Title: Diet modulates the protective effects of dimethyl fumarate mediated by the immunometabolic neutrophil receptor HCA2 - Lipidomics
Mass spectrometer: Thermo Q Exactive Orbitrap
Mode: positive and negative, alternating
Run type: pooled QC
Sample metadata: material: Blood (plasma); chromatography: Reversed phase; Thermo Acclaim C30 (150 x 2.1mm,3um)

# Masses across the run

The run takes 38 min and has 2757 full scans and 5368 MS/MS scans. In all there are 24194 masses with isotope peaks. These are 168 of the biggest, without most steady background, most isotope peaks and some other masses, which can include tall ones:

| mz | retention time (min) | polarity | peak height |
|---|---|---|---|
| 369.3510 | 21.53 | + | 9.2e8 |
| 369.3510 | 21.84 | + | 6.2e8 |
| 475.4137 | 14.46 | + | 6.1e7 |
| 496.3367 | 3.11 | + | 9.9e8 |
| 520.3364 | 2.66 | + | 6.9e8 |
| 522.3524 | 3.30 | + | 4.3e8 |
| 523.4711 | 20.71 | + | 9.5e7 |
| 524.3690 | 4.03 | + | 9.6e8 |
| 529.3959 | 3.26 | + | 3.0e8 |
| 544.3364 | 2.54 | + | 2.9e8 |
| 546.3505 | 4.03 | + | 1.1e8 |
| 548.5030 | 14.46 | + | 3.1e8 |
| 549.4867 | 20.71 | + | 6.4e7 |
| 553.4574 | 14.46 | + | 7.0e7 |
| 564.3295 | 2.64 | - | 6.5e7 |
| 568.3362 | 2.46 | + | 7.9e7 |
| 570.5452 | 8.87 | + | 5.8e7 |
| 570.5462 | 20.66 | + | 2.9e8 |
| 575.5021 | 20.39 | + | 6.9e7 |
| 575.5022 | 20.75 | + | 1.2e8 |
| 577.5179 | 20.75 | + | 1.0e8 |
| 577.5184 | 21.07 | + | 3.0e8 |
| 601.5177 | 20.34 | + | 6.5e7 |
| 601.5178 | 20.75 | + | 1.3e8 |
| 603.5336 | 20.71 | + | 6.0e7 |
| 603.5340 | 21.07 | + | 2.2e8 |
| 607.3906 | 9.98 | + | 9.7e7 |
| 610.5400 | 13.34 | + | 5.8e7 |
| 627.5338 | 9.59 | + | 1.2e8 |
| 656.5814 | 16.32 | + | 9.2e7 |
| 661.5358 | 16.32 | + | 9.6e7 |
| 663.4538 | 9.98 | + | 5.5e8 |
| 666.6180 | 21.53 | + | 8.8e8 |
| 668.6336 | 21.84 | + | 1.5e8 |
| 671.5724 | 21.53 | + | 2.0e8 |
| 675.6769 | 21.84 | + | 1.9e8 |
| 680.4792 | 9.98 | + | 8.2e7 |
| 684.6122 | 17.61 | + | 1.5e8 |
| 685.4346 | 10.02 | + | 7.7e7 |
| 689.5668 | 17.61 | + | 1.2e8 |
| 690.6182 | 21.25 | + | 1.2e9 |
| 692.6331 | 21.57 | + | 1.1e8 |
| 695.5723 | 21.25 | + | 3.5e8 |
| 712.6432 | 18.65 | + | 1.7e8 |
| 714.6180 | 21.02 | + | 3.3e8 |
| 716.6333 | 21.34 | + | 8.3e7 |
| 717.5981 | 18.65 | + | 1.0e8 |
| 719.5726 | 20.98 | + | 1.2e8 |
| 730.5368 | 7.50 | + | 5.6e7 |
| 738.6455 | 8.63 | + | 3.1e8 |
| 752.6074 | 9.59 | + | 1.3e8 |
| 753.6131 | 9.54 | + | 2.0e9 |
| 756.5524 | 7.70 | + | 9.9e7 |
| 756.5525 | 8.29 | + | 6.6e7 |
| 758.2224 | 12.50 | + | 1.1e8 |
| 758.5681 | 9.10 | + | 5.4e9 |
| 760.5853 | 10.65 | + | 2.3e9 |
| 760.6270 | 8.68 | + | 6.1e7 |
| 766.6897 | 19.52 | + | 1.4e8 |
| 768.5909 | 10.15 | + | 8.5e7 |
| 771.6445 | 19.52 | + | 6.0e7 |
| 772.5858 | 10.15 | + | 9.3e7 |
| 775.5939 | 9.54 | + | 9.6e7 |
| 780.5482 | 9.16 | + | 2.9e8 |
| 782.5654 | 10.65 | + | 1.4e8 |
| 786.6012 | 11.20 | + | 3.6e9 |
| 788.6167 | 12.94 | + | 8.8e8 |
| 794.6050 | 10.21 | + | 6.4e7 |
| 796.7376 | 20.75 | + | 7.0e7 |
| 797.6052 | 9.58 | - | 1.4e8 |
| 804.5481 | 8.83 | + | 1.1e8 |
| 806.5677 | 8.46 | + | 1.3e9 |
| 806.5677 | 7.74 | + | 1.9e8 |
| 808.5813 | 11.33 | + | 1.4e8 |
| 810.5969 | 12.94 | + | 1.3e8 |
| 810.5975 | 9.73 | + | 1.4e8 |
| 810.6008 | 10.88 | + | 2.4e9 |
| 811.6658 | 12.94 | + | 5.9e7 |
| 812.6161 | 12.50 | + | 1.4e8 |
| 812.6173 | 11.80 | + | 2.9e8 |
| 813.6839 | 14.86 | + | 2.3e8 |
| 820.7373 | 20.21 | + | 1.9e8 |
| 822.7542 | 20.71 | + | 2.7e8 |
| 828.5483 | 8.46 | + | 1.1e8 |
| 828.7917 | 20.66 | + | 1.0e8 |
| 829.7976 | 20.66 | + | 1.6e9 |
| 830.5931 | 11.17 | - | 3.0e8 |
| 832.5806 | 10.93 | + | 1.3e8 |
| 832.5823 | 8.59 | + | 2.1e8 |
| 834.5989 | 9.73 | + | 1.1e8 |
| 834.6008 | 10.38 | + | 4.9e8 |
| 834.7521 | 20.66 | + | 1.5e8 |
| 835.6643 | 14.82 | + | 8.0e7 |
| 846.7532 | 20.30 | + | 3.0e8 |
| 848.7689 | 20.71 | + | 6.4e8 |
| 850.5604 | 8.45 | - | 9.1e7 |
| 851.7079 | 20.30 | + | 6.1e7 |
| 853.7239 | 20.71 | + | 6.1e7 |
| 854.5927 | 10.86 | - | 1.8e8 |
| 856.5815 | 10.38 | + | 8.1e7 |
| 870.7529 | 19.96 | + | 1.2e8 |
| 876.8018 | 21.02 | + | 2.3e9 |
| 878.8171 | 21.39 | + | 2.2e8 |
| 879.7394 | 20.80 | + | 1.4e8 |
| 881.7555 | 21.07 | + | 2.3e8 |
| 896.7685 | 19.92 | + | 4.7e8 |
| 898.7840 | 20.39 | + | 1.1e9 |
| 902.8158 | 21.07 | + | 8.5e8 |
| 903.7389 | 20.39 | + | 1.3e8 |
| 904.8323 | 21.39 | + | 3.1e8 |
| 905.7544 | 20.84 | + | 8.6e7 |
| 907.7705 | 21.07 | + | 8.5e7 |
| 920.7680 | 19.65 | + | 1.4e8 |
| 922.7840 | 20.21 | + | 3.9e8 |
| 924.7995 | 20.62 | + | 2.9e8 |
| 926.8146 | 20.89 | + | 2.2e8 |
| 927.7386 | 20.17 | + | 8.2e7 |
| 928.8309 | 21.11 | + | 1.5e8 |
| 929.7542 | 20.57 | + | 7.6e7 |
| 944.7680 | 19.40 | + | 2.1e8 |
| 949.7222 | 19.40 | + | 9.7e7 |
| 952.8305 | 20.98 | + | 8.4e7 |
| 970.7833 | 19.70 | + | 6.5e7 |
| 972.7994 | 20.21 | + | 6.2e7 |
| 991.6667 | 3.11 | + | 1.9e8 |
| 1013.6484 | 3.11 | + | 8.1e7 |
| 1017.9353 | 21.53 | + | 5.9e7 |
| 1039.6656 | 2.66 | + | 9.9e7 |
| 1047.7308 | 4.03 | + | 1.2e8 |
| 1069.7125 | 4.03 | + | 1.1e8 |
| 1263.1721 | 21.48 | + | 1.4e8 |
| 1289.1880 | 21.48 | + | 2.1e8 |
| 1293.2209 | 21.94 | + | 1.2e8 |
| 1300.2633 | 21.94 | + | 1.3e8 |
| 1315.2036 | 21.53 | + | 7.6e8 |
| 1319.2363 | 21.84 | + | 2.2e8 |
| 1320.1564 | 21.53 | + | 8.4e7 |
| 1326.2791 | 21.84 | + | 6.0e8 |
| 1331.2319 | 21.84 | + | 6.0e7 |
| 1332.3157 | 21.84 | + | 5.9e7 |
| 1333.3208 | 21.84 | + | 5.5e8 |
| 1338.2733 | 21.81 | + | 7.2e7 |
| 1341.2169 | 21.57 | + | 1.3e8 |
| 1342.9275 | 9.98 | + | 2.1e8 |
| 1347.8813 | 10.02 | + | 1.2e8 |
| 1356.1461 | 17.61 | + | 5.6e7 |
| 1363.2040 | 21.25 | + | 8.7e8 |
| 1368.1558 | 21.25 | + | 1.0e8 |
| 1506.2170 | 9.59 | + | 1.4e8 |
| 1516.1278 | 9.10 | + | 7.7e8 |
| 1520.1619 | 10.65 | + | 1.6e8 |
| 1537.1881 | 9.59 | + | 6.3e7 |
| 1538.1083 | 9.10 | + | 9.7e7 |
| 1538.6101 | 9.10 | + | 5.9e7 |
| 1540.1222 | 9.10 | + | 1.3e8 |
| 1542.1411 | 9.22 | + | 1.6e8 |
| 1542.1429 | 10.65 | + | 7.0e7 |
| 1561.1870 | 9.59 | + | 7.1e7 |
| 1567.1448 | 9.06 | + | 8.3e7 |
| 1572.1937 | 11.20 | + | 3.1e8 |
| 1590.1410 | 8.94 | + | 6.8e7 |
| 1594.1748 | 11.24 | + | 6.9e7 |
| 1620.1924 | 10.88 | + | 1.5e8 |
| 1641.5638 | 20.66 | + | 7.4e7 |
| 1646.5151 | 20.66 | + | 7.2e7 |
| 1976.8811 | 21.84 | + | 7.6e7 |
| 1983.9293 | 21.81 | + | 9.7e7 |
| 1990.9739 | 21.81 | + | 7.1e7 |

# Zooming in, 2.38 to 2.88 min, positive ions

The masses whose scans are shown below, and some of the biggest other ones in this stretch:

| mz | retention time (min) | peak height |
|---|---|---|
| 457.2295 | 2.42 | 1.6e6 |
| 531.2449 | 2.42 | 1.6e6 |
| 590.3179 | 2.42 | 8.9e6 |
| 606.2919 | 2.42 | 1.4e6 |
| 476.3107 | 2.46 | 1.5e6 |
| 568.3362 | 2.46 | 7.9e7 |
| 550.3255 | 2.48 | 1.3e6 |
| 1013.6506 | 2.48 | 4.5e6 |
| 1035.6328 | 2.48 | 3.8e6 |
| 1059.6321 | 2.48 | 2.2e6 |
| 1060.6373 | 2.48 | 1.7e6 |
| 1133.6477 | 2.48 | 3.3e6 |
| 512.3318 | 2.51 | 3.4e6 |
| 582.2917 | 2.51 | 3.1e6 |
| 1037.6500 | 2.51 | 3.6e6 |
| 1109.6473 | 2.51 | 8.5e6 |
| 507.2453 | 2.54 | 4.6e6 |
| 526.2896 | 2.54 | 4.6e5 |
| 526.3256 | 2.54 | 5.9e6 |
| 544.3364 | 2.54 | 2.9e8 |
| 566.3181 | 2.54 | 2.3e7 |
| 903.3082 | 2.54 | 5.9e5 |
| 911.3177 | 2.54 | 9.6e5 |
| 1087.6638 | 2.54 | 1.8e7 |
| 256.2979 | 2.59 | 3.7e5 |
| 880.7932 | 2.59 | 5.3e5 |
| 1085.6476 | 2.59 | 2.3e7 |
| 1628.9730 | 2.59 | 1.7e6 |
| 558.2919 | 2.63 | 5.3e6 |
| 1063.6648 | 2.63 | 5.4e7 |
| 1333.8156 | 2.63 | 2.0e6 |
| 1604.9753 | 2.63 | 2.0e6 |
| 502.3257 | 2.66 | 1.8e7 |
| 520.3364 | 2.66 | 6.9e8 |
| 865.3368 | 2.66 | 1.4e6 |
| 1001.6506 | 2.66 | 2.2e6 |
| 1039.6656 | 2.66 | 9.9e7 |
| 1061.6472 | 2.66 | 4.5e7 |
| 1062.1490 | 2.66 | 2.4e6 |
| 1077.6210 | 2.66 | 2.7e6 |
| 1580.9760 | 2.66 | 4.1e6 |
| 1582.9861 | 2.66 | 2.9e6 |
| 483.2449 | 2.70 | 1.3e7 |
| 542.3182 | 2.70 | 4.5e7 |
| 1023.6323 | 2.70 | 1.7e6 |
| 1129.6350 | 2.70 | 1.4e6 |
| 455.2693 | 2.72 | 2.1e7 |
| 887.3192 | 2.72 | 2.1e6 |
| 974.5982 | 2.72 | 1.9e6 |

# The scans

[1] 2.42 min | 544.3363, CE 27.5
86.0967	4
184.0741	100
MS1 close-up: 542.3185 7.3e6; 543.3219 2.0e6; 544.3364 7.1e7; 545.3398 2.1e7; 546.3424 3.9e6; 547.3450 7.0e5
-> Tentatively the lipid LPC 20:4 (C28H50NO7P, [M+H]+). Confidence 0.53.
Fragment ions:
86.0967 C5H12N+
184.0741 C5H15NO4P+

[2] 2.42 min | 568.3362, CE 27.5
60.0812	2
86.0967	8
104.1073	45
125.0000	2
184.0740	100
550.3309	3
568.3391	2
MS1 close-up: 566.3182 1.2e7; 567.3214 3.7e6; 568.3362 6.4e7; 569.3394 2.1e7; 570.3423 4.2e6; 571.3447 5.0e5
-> lysophosphatidylcholine; LPC 22:6; C30H50NO7P; [M+H]+.
Fragment ions:
86.0967 C5H12N+
104.1073 C5H14NO+
184.0740 C5H15NO4P+
568.3391 C30H51NO7P+ (precursor)

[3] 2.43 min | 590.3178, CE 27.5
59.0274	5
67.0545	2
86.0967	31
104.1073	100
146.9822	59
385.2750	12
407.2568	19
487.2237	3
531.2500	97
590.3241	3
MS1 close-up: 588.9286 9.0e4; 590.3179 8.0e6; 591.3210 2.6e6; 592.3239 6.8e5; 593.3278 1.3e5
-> Elutes with scan 2, and the two masses fit one molecule, C30H50NO7P, as [M+H]+ there and [M+Na]+ here. Tentatively the lipid LPC 22:6 (C30H50NO7P, [M+Na]+). Confidence 0.68.
Fragment ions:
86.0967 C5H12N+
104.1073 C5H14NO+
146.9822 C2H5NaO4P+
531.2500 C27H41NaO7P+ (loss of C3H9N)
590.3241 C30H50NNaO7P+ (precursor)

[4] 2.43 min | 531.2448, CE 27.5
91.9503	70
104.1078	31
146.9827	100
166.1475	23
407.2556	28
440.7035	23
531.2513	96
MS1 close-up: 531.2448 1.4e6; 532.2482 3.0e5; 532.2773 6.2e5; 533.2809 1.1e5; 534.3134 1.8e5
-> Ion formula probably C27H41NaO7P+. This ion alone may not settle the call.

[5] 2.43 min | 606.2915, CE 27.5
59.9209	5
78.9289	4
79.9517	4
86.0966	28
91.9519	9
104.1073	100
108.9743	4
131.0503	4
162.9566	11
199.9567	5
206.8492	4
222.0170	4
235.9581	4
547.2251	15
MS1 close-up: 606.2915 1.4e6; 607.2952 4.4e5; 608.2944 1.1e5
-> Elutes with scan 2, and the two masses fit one molecule, C30H50NO7P, as [M+H]+ there and [M+K]+ here. Tentatively the lipid LPC 22:6 (C30H50NO7P, [M+K]+). This ion alone may not settle the call. Confidence 0.61.
Fragment ions:
86.0966 C5H12N+
104.1073 C5H14NO+
131.0503 C9H7O+
162.9566 C2H5KO4P+
547.2251 C27H41KO7P+ (loss of C3H9N)

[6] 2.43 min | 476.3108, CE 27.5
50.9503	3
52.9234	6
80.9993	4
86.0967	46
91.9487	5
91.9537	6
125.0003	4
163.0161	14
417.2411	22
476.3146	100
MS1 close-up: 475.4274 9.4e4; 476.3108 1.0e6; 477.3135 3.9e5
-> Neutral losses: C3H9N to 417.2411.

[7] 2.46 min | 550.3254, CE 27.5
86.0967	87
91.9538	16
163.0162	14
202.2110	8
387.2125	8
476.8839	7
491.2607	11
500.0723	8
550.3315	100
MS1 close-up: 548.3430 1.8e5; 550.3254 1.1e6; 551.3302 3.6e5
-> Ion formula probably C30H49NO6P+. This ion alone may not settle the call. Confidence 0.64.
Fragment ions:
86.0967 C5H12N+
163.0162 C5H8O4P+
387.2125 C23H32O3P+
491.2607 C27H40O6P+ (loss of C3H9N)
550.3315 C30H49NO6P+ (precursor)

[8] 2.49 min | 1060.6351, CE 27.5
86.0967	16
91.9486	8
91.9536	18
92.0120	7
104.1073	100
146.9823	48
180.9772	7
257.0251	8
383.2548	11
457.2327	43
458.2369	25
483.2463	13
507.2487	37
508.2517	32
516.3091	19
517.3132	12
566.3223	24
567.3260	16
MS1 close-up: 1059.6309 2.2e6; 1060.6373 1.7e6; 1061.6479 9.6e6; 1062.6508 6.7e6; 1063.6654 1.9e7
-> Unassigned.

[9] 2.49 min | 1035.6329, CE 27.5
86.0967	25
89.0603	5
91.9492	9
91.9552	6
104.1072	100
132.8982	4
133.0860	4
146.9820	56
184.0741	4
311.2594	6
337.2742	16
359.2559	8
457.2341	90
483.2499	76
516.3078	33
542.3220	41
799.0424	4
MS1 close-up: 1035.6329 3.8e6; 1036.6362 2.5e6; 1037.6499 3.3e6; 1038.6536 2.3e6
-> Unassigned.

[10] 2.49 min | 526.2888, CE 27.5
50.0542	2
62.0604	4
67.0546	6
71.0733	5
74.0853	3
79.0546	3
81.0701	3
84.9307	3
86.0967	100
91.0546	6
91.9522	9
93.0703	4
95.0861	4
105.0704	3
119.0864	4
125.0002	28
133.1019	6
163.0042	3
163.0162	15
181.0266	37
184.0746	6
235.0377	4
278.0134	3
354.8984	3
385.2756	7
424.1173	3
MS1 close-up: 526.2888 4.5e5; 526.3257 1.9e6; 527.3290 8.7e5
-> Ion formula probably C27H45NO7P+. Confidence 0.78. Likely class: Glycerophospholipids. The spectrum may be mixed.
Fragment ions:
67.0546 C5H7+
86.0967 C5H12N+
91.0546 C7H7+
95.0861 C7H11+
119.0864 C9H11+
125.0002 C2H6O4P+
133.1019 C10H13+
163.0162 C5H8O4P+
181.0266 C5H10O5P+
184.0746 C5H15NO4P+
385.2756 C25H37O3+

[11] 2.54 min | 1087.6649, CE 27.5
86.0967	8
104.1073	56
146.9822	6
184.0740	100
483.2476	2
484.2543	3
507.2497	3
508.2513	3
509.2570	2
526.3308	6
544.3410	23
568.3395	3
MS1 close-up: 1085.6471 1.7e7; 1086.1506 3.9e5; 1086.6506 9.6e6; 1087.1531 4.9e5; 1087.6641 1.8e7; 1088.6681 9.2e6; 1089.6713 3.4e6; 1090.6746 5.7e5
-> Appears at about the same time as scan 1, and together they fit one molecule, C28H50NO7P, as [M+H]+ there and [2M+H]+ here. So this ion is probably C56H101N2O14P2+.
Fragment ions:
86.0967 C5H12N+
104.1073 C5H14NO+
184.0740 C5H15NO4P+

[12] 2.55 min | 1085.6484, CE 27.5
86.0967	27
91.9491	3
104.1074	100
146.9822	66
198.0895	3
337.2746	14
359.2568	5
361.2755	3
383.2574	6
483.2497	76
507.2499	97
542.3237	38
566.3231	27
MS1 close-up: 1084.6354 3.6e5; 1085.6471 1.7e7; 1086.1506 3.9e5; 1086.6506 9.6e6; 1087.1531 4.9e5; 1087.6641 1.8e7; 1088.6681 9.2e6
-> Ion formula probably C54H100N2NaO14P2+. Confidence 0.64.
Fragment ions:
86.0967 C5H12N+
104.1074 C5H14NO+
146.9822 C2H5NaO4P+

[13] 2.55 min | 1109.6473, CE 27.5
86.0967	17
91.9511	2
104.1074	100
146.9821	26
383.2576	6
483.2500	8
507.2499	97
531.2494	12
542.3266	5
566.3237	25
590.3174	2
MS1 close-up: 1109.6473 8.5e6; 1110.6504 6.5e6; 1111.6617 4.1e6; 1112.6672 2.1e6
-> Appears at about the same time as scan 1, and together they fit one molecule, C28H50NO7P, as [M+H]+ there and [2M+Na]+ here. The ion is then C56H100N2NaO14P2+.
Fragment ions:
86.0967 C5H12N+
104.1074 C5H14NO+
146.9821 C2H5NaO4P+

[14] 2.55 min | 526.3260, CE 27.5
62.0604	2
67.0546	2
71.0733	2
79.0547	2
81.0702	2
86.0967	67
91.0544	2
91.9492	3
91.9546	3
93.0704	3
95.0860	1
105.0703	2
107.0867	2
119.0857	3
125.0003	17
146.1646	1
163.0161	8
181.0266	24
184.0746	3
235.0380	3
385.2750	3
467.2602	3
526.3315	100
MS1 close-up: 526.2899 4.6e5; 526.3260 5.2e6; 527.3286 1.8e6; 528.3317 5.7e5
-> Tentatively the lipid LPC 20:4 (C28H50NO7P, [M+H-H2O]+). This ion alone may not settle the call. Confidence 0.53.
Fragment ions:
86.0967 C5H12N+
93.0704 C7H9+
119.0857 C9H11+
125.0003 C2H6O4P+
163.0161 C5H8O4P+
181.0266 C5H10O5P+
184.0746 C5H15NO4P+
467.2602 C25H40O6P+ (loss of C3H9N)
526.3315 C28H49NO6P+ (precursor)

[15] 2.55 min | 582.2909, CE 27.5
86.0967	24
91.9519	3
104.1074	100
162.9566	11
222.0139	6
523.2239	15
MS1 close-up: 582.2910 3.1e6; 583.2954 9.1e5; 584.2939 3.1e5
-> Elutes with scan 1, and together they fit one molecule, C28H50NO7P, as [M+H]+ there and [M+K]+ here. From this scan alone: Unknown.

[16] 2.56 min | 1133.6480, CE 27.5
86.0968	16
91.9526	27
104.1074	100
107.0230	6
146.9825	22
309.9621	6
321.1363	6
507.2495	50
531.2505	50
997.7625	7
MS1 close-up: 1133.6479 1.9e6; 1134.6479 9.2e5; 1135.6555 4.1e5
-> Not annotated.

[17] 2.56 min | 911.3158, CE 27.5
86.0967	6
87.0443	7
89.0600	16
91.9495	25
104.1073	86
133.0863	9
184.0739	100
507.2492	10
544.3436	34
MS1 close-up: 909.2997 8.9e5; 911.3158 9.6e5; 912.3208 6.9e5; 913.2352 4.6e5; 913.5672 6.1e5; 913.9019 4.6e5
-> No confident match or formula.

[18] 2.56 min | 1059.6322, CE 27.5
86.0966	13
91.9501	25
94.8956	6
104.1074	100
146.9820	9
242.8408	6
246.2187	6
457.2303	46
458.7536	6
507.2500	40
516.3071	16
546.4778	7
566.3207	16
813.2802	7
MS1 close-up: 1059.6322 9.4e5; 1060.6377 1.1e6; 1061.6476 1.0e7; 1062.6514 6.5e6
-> Not annotated.

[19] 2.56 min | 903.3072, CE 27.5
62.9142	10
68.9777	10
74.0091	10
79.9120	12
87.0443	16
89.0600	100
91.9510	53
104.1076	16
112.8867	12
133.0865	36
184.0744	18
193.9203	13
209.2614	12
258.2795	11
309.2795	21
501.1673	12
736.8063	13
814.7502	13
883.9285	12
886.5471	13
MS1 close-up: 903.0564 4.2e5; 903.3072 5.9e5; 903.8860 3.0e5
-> No annotation.

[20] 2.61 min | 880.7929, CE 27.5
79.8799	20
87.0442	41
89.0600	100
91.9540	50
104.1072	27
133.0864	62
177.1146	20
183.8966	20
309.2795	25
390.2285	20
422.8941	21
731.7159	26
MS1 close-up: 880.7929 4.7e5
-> Not annotated.

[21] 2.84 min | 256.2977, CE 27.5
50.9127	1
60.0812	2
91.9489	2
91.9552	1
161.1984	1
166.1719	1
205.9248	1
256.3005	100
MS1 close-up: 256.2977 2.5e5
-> The ion is C17H38N+.

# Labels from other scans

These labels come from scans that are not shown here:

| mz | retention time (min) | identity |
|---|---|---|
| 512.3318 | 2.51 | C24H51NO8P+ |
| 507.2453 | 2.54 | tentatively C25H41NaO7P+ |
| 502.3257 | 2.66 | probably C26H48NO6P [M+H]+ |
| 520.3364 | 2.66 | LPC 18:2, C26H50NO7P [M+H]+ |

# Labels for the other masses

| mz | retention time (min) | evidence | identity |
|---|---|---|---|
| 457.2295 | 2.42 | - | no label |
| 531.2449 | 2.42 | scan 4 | tentatively C27H41NaO7P+ |
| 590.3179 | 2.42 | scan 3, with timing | probably [M+Na]+ of the molecule that gives 568.3362 (LPC 22:6) |
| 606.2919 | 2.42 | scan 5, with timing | probably [M+K]+ of the molecule that gives 568.3362 (LPC 22:6) |
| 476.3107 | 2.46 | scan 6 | no label |
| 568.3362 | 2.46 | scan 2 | LPC 22:6, C30H50NO7P [M+H]+ |
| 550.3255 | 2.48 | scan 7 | tentatively C30H49NO6P+ |
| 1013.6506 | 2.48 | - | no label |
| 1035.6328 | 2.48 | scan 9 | no label |
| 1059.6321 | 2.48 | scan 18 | no label |
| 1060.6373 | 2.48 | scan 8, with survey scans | probably an isotope peak of 1059.6321 |
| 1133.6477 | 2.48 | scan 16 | no label |
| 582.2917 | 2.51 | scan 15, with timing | probably [M+K]+ of the molecule that gives 544.3364 (tentatively LPC 20:4) |
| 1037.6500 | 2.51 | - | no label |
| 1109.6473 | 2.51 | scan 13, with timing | probably [2M+Na]+ of the molecule that gives 544.3364 (tentatively LPC 20:4) |
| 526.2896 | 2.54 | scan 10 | tentatively C27H45NO7P+ (the spectrum may be mixed) |
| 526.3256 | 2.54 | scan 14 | tentatively LPC 20:4, C28H50NO7P [M+H-H2O]+ |
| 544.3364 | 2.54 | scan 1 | tentatively LPC 20:4, C28H50NO7P [M+H]+ |
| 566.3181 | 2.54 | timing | probably [M+Na]+ of the molecule that gives 544.3364 (tentatively LPC 20:4) |
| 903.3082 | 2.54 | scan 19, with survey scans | probably an isotope peak of 902.8072 |
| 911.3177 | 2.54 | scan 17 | no label |
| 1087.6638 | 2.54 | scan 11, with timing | probably [2M+H]+ of the molecule that gives 544.3364 (tentatively LPC 20:4) |
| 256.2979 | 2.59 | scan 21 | probably C17H38N+ |
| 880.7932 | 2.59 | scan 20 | no label |
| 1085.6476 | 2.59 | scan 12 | tentatively C54H100N2NaO14P2+ |
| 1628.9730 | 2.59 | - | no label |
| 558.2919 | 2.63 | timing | probably [M+K]+ of the molecule that gives 520.3364 (LPC 18:2) |
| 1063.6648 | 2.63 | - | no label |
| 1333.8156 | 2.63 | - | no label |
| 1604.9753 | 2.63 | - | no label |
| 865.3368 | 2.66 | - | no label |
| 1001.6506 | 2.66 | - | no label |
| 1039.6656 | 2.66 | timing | probably [2M+H]+ of the molecule that gives 520.3364 (LPC 18:2) |
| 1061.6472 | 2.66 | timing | probably [2M+Na]+ of the molecule that gives 520.3364 (LPC 18:2) |
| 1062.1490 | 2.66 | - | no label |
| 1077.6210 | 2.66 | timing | probably [2M+K]+ of the molecule that gives 520.3364 (LPC 18:2) |
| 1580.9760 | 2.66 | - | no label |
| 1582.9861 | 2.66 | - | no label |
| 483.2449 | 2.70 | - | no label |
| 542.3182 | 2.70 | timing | probably [M+Na]+ of the molecule that gives 520.3364 (LPC 18:2) |
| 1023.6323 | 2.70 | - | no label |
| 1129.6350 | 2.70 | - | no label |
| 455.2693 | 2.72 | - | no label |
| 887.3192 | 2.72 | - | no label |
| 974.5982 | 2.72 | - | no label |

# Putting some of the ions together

- At 2.46 min, 3 masses probably come from one molecule, LPC 22:6 (C30H50NO7P): 568.3362 [M+H]+, 590.3179 [M+Na]+ and 606.2919 [M+K]+.
- At 2.54 min, 5 masses probably come from one molecule, tentatively LPC 20:4 (C28H50NO7P): 544.3364 [M+H]+, 566.3181 [M+Na]+, 582.2917 [M+K]+, 1087.6638 [2M+H]+ and 1109.6473 [2M+Na]+.
- At 2.66 min, 6 masses probably come from one molecule, LPC 18:2 (C26H50NO7P): 520.3364 [M+H]+, 542.3182 [M+Na]+, 558.2919 [M+K]+, 1039.6656 [2M+H]+, 1061.6472 [2M+Na]+ and 1077.6210 [2M+K]+.